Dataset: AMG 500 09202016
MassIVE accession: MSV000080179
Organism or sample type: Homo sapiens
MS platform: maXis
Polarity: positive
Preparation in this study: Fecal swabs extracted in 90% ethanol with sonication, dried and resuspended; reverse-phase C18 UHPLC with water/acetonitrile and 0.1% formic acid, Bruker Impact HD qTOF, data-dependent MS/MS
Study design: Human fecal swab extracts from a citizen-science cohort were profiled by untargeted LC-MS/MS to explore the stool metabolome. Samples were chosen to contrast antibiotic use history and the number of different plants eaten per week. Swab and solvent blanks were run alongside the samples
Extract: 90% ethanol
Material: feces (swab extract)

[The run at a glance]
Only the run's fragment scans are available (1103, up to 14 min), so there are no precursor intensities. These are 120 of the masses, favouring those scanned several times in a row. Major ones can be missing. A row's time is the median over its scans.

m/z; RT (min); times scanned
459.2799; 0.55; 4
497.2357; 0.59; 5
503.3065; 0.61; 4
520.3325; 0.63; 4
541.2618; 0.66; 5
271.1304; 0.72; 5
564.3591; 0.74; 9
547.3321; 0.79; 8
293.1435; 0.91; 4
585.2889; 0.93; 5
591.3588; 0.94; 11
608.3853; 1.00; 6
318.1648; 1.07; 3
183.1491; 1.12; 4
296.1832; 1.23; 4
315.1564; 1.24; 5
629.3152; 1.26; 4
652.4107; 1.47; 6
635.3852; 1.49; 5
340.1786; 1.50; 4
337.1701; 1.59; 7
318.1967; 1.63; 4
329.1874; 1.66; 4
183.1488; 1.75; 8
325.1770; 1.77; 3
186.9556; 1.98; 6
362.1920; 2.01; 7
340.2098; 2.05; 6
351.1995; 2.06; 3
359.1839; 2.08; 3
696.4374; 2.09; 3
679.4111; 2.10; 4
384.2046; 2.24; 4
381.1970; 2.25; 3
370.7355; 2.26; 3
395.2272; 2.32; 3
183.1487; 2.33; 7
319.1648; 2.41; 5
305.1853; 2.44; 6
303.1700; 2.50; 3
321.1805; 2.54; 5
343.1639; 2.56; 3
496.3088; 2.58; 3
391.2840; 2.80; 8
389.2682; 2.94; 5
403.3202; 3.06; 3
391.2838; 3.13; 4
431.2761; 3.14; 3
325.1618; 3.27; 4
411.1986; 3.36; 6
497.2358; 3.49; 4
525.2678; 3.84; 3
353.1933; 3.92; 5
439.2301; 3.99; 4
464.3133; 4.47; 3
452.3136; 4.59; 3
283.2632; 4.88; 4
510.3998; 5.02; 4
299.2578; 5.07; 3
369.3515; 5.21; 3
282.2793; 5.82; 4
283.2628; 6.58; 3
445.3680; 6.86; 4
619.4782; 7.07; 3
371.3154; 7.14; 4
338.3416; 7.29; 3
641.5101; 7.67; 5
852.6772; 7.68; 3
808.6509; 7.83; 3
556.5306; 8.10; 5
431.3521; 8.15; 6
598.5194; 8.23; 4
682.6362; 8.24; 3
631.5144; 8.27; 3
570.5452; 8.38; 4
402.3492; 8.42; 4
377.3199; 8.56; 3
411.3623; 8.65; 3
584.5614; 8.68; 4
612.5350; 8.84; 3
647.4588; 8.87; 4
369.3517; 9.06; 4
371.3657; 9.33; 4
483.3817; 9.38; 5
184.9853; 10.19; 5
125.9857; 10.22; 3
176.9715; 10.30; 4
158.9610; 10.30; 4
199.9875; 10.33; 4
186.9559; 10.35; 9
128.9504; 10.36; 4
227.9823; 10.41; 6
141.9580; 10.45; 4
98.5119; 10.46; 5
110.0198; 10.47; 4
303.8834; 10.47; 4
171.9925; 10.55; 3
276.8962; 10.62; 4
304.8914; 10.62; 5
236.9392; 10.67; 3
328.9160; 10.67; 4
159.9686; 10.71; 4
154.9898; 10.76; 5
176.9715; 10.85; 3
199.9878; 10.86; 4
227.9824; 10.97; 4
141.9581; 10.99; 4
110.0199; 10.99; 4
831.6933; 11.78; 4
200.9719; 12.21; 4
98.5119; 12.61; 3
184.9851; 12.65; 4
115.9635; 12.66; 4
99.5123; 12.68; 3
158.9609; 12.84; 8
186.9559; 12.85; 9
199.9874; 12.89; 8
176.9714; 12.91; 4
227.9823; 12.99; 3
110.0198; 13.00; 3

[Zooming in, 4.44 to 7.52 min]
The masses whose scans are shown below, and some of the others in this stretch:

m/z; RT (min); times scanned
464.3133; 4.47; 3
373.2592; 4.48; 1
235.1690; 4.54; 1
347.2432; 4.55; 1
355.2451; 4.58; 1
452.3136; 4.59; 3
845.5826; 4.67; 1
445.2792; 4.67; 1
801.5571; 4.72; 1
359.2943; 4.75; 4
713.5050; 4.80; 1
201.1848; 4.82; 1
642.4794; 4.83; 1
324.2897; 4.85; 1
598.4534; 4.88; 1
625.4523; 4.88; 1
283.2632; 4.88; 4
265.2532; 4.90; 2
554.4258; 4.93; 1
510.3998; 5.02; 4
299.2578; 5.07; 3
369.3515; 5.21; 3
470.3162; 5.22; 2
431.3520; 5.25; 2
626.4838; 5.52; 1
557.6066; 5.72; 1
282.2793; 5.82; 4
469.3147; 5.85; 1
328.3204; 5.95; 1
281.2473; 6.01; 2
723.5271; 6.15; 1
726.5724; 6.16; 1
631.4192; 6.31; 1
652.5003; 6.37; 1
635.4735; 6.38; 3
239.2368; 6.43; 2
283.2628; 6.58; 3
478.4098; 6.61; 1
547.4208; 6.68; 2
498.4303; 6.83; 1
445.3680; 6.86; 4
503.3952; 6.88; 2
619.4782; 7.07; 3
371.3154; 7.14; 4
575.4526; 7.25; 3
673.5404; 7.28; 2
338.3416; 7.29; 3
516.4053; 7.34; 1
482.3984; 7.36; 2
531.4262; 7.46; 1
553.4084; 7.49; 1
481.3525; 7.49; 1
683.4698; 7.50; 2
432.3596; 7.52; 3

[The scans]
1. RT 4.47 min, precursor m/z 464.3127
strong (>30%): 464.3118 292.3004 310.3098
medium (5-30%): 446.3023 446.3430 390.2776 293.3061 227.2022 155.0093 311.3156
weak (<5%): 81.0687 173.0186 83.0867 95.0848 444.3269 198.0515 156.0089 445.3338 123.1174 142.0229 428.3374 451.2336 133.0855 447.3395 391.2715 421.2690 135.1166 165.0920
The ion is C23H47NO6P+.

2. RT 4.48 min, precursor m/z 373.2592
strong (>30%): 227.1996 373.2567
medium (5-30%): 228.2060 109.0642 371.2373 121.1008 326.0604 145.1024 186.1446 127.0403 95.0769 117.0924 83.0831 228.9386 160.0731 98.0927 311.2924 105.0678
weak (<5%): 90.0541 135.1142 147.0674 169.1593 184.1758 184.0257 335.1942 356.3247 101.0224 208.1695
By mass alone: 121.1008 C9H13+, 109.0642 C7H9O+. Ranked ion formulas (unconfirmed): C20H37O6+ 0.09.

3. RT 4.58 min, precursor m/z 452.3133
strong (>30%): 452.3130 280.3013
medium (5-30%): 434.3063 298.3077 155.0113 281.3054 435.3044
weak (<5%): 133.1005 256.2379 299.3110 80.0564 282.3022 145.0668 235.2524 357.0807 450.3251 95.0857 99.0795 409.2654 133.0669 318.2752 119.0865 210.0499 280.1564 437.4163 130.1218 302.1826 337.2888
The ion is C22H47NO6P+.

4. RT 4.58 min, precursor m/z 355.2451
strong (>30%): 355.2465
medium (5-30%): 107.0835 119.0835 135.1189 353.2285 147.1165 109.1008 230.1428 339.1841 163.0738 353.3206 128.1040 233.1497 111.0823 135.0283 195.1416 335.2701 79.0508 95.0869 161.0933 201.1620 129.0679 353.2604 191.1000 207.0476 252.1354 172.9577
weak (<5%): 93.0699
By mass alone: 147.1165 C11H15+, 109.1008 C8H13+, 93.0699 C7H9+.

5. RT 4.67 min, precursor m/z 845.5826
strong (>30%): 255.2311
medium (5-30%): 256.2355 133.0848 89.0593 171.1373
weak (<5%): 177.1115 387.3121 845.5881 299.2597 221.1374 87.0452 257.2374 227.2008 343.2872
[M+H]+ of C42H84O16; a weak lead is CCCCCCCCCCCCCC(=O)OCCOCCOCCOCCOCCOCCOCCOCCOCCOCCOCCOCCOCCOCCO or something close to it.
Peak formulas, by exact mass:
- 845.5881: C42H85O16+ (precursor)
- 255.2311: C16H31O2+
- 177.1115: C8H17O4+
- 171.1373: C10H19O2+
- 133.0848: C6H13O3+
- 89.0593: C4H9O2+

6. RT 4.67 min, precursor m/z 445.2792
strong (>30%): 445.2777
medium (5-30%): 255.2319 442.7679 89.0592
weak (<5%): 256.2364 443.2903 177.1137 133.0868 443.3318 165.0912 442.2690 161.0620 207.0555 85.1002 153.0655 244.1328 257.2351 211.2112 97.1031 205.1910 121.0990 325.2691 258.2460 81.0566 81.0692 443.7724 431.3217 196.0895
C23H41O8+; most likely C23H40O8 as [M+H]+. No structure assigned. A better scan would help confirm this.
Peak formulas, by exact mass:
- 445.2777: C23H41O8+ (precursor)
- 255.2319: C16H31O2+ loss of C7H10O6
- 165.0912: C10H13O2+
- 89.0592: C4H9O2+
- 85.1002: C6H13+

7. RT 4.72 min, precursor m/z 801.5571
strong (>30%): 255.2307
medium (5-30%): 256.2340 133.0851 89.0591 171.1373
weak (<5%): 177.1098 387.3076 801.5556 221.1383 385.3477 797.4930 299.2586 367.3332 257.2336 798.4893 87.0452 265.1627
Likely CCCCCCCCCCCCCC(=O)OCCOCCOCCOCCOCCOCCOCCOCCOCCOCCOCCOCCOCCO or a close isomer (C40H80O15, [M+H]+).
Peak formulas, by exact mass:
- 801.5556: C40H81O15+ (precursor)
- 255.2307: C16H31O2+
- 171.1373: C10H19O2+
- 133.0851: C6H13O3+
- 89.0591: C4H9O2+

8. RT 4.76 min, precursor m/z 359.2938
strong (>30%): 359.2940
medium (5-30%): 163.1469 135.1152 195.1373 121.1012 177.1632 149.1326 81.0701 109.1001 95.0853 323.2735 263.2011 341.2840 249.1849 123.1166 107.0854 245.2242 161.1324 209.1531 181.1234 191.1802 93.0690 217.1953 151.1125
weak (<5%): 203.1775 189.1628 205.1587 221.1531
Tentatively Lithocholic acid, CC(CCC(=O)O)C1CCC2C3CCC4CC(O)CCC4(C)C3CCC12C (C24H40O3, [M+H-H2O]+). Likely class: Steroids and steroid derivatives.
Candidates for C24H40O3 [M+H-H2O]+, with the chance of each:
- Lithocholic acid, CC(CCC(=O)O)C1CCC2C3CCC4CC(O)CCC4(C)C3CCC12C, p=52%
- CC(CCC(=O)O)C1CCC2C3CCC4(O)CCCCC4(C)C3CCC12C, p=4%
- CC(CCC(=O)O)C1CCC2C3CCC4CCCC(O)C4(C)C3CCC12C, p=4%
- something else, p=40%
Peak formulas, by exact mass:
- 359.2940: C24H39O2+ (precursor)
- 341.2840: C24H37O+ loss of H2O
- 323.2735: C24H35+ loss of 2 H2O
- 249.1849: C16H25O2+ loss of C8H14
- 221.1531: C14H21O2+ loss of C10H18
- 217.1953: C16H25+ loss of C8H14O2
- 209.1531: C13H21O2+ loss of C11H18
- 205.1587: C14H21O+ loss of C10H18O
- 195.1373: C12H19O2+ loss of C12H20
- 189.1628: C14H21+ loss of C10H18O2
- 177.1632: C13H21+ loss of C11H18O2
- 163.1469: C12H19+ loss of C12H20O2
- 161.1324: C12H17+ loss of C12H22O2
- 149.1326: C11H17+
- 123.1166: C9H15+
- 121.1012: C9H13+
- 109.1001: C8H13+
- 107.0854: C8H11+
- 95.0853: C7H11+
- 93.0690: C7H9+
- 81.0701: C6H9+

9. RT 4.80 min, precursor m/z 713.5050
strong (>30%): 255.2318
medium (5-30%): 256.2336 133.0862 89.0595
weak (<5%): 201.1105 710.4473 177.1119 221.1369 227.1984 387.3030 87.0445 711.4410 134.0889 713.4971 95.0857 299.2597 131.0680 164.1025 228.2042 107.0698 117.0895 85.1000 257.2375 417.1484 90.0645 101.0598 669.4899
[M+H]+ of C36H72O13; a weak lead is CCCCCCCCCCCCCC(=O)OCCOCCOCCOCCOCCOCCOCCOCCOCCOCCOCCO or something close to it.
Peak formulas, by exact mass:
- 713.4971: C36H73O13+ (precursor)
- 255.2318: C16H31O2+
- 177.1119: C8H17O4+
- 133.0862: C6H13O3+
- 89.0595: C4H9O2+

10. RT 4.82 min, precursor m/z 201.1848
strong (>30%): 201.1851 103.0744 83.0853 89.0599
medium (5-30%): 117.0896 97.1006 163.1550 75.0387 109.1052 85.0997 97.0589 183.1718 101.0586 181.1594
The ion is C12H25O2+. Likely class: Fatty Acyls. A better scan would help confirm this.
Peak formulas, by exact mass:
- 201.1851: C12H25O2+ (precursor)
- 103.0744: C5H11O2+ loss of C7H14
- 101.0586: C5H9O2+ loss of C7H16
- 97.1006: C7H13+ loss of C5H12O2
- 83.0853: C6H11+ loss of C6H14O2

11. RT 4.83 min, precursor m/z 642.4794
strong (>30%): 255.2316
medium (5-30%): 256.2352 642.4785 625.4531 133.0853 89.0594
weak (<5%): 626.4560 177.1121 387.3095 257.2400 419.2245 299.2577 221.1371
[M+NH4]+ of C32H64O11; a weak lead is CCCCCCCCCCCCCC(=O)OCCOCCOCCOCCOCCOCCOCCOCCOCCO or something close to it. Likely class: Fatty Acyls.
Peak formulas, by exact mass:
- 642.4785: C32H68NO11+ (precursor)
- 625.4531: C32H65O11+ loss of NH3
- 255.2316: C16H31O2+
- 133.0853: C6H13O3+
- 89.0594: C4H9O2+

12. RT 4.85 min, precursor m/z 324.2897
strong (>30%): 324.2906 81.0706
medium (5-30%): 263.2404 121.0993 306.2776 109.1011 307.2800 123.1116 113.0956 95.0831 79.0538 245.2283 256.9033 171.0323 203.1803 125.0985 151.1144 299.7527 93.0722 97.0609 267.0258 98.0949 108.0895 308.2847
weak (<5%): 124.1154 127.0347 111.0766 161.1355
The ion is C20H38NO2+.

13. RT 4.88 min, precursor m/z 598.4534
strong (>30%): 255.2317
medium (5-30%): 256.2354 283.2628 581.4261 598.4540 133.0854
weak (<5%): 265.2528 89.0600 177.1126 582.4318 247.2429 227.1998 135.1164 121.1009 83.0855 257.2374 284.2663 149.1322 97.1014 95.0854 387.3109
Likely CCCCCCCCCCCCCC(=O)OCCOCCOCCOCCOCCOCCOCCOCCO or a close isomer (C30H60O10, [M+NH4]+). Likely class: Fatty Acyls.
Peak formulas, by exact mass:
- 598.4540: C30H64NO10+ (precursor)
- 581.4261: C30H61O10+ loss of NH3
- 283.2628: C18H35O2+
- 265.2528: C18H33O+
- 255.2317: C16H31O2+
- 133.0854: C6H13O3+
- 89.0600: C4H9O2+

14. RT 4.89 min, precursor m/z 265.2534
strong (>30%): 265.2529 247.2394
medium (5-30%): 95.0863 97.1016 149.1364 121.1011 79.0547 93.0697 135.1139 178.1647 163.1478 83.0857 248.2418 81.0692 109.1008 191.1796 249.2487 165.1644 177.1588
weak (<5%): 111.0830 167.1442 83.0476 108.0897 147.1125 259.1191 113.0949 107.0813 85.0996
The ion is C18H33O+. A better scan would help confirm this.
Peak formulas, by exact mass:
- 265.2529: C18H33O+ (precursor)
- 191.1796: C14H23+ loss of C4H10O
- 165.1644: C12H21+ loss of C6H12O
- 163.1478: C12H19+ loss of C6H14O
- 121.1011: C9H13+ loss of C9H20O
- 113.0949: C7H13O+ loss of C11H20
- 109.1008: C8H13+ loss of C10H20O
- 97.1016: C7H13+ loss of C11H20O
- 95.0863: C7H11+ loss of C11H22O
- 93.0697: C7H9+ loss of C11H24O
- 83.0857: C6H11+ loss of C12H22O
- 81.0692: C6H9+ loss of C12H24O
- 79.0547: C6H7+ loss of C12H26O

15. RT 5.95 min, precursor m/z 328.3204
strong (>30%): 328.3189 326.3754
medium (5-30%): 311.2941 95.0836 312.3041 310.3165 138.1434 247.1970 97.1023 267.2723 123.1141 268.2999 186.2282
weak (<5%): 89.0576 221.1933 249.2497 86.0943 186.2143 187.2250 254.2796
The ion is C20H42NO2+.

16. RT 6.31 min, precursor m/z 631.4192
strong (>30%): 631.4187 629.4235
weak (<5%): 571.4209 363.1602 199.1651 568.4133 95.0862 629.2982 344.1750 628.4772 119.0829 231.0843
C32H62NaO10+; most likely C32H62O10 as [M+Na]+. No structure assigned. The selected precursor is its M+2 isotope peak.

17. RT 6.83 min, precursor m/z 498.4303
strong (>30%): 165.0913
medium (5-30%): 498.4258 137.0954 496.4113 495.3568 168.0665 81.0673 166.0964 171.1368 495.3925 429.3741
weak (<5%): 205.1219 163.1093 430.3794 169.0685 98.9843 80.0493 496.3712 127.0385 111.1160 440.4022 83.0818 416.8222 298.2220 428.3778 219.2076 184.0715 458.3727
Ion formula probably C33H56NO2+.
Peak formulas, by exact mass:
- 498.4258: C33H56NO2+ (precursor)
- 205.1219: C13H17O2+
- 171.1368: C10H19O2+
- 165.0913: C10H13O2+
- 137.0954: C9H13O+
- 80.0493: C5H6N+

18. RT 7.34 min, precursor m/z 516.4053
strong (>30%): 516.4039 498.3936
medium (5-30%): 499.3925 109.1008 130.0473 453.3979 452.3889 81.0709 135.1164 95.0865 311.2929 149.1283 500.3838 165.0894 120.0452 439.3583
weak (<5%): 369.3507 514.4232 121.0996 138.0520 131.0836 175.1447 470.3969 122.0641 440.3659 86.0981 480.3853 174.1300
Ion formula probably C32H54NO4+.

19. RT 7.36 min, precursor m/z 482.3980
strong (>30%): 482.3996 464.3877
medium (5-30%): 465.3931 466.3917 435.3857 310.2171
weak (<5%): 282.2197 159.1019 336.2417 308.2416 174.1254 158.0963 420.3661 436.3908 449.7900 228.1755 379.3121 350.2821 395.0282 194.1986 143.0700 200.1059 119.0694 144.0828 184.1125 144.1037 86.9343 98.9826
Neutral losses: H2O to 464.3877. Ranked ion formulas (unconfirmed): C32H52NO2+ 0.94. If right, neutral C32H51NO2, [M+H]+.

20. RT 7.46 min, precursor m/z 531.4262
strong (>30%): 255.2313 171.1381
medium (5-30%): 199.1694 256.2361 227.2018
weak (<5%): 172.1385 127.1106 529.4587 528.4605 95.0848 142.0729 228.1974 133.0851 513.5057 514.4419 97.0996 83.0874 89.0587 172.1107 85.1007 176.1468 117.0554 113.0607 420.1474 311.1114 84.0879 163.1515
Ion formula probably C30H59O7+.
Candidates for C30H58O7 [M+H]+, with the chance of each:
- CCCCCCCCCCCC(=O)OCCOCCOCCOCCOC(=O)CCCCCCCCC, p=48%
- something else, p=52%
Peak formulas, by exact mass:
- 255.2313: C16H31O2+
- 199.1694: C12H23O2+
- 171.1381: C10H19O2+

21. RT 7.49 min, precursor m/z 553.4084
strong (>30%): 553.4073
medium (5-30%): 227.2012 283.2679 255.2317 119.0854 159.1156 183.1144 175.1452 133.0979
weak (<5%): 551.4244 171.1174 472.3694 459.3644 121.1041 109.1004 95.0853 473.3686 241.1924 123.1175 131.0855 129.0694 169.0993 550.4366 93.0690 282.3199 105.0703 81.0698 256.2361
By mass alone: 131.0855 C10H11+, 129.0694 C10H9+, 119.0854 C9H11+, 109.1004 C8H13+, 95.0853 C7H11+, 81.0698 C6H9+.

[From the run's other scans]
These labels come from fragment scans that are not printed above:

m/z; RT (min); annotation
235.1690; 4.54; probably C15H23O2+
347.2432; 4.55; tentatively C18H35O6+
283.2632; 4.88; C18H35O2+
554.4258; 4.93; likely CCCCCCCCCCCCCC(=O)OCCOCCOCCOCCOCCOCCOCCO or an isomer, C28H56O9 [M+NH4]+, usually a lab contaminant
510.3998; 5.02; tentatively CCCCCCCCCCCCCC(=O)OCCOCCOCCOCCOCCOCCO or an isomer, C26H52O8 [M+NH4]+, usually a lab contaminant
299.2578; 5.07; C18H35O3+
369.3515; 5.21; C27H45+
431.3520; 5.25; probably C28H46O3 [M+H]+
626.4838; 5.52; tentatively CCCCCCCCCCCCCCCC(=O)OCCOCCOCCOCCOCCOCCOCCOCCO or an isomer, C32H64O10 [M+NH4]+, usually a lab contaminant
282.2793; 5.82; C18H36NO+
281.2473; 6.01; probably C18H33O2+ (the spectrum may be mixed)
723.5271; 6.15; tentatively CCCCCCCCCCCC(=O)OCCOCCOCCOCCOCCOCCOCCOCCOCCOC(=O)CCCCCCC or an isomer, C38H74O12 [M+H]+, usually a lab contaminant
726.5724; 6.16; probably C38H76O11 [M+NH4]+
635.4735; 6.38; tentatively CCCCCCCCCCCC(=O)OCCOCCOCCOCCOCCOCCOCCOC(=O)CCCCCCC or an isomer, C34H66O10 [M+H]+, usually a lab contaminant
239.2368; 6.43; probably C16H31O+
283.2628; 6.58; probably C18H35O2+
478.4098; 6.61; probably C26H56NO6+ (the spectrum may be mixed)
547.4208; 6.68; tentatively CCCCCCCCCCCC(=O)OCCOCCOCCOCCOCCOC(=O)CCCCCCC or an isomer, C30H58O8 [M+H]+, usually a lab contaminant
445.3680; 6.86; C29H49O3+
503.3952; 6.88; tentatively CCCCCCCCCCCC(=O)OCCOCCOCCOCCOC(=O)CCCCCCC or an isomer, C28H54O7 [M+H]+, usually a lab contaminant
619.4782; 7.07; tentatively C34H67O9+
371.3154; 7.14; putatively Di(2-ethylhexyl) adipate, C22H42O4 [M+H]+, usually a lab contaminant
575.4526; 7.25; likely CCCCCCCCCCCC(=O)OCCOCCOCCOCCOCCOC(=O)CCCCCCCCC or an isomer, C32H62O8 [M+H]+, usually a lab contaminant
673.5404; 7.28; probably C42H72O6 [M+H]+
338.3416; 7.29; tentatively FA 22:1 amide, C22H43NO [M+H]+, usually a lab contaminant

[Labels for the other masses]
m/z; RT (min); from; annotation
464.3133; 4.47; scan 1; probably C23H47NO6P+
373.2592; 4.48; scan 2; not assigned
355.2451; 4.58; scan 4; not assigned
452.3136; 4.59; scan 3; probably C22H47NO6P+
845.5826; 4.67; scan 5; tentatively CCCCCCCCCCCCCC(=O)OCCOCCOCCOCCOCCOCCOCCOCCOCCOCCOCCOCCOCCOCCO or an isomer, C42H84O16 [M+H]+, usually a lab contaminant
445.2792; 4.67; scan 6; probably C23H40O8 [M+H]+
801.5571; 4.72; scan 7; likely CCCCCCCCCCCCCC(=O)OCCOCCOCCOCCOCCOCCOCCOCCOCCOCCOCCOCCOCCO or an isomer, C40H80O15 [M+H]+, usually a lab contaminant
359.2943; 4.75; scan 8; tentatively Lithocholic acid, C24H40O3 [M+H-H2O]+
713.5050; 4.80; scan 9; tentatively CCCCCCCCCCCCCC(=O)OCCOCCOCCOCCOCCOCCOCCOCCOCCOCCOCCO or an isomer, C36H72O13 [M+H]+, usually a lab contaminant
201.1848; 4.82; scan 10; probably C12H25O2+
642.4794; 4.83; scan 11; tentatively CCCCCCCCCCCCCC(=O)OCCOCCOCCOCCOCCOCCOCCOCCOCCO or an isomer, C32H64O11 [M+NH4]+, usually a lab contaminant
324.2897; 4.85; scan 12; probably C20H38NO2+
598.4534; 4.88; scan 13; likely CCCCCCCCCCCCCC(=O)OCCOCCOCCOCCOCCOCCOCCOCCO or an isomer, C30H60O10 [M+NH4]+, usually a lab contaminant
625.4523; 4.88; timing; probably [M+H]+ of the molecule that gives 642.4794 (C32H64O11), usually a lab contaminant
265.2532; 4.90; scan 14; probably C18H33O+
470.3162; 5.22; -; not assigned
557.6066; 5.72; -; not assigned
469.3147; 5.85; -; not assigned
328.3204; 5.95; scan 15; probably C20H42NO2+
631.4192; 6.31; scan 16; perhaps an isotope peak of C32H62NaO10+
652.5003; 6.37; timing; probably [M+NH4]+ of the molecule that gives 635.4735 (C34H66O10), usually a lab contaminant
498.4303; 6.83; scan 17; tentatively C33H56NO2+
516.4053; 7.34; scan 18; tentatively C32H54NO4+
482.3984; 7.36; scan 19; not assigned
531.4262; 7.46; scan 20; tentatively C30H59O7+
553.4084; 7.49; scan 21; not assigned
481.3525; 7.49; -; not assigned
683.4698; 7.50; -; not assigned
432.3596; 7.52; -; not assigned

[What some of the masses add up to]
- At 4.83 min, 2 masses probably come from one molecule, tentatively CCCCCCCCCCCCCC(=O)OCCOCCOCCOCCOCCOCCOCCOCCOCCO or an isomer (C32H64O11), usually a lab contaminant: 642.4794 [M+NH4]+ and 625.4523 [M+H]+.
- At 6.38 min, 2 masses probably come from one molecule, tentatively CCCCCCCCCCCC(=O)OCCOCCOCCOCCOCCOCCOCCOC(=O)CCCCCCC or an isomer (C34H66O10), usually a lab contaminant: 635.4735 [M+H]+ and 652.5003 [M+NH4]+.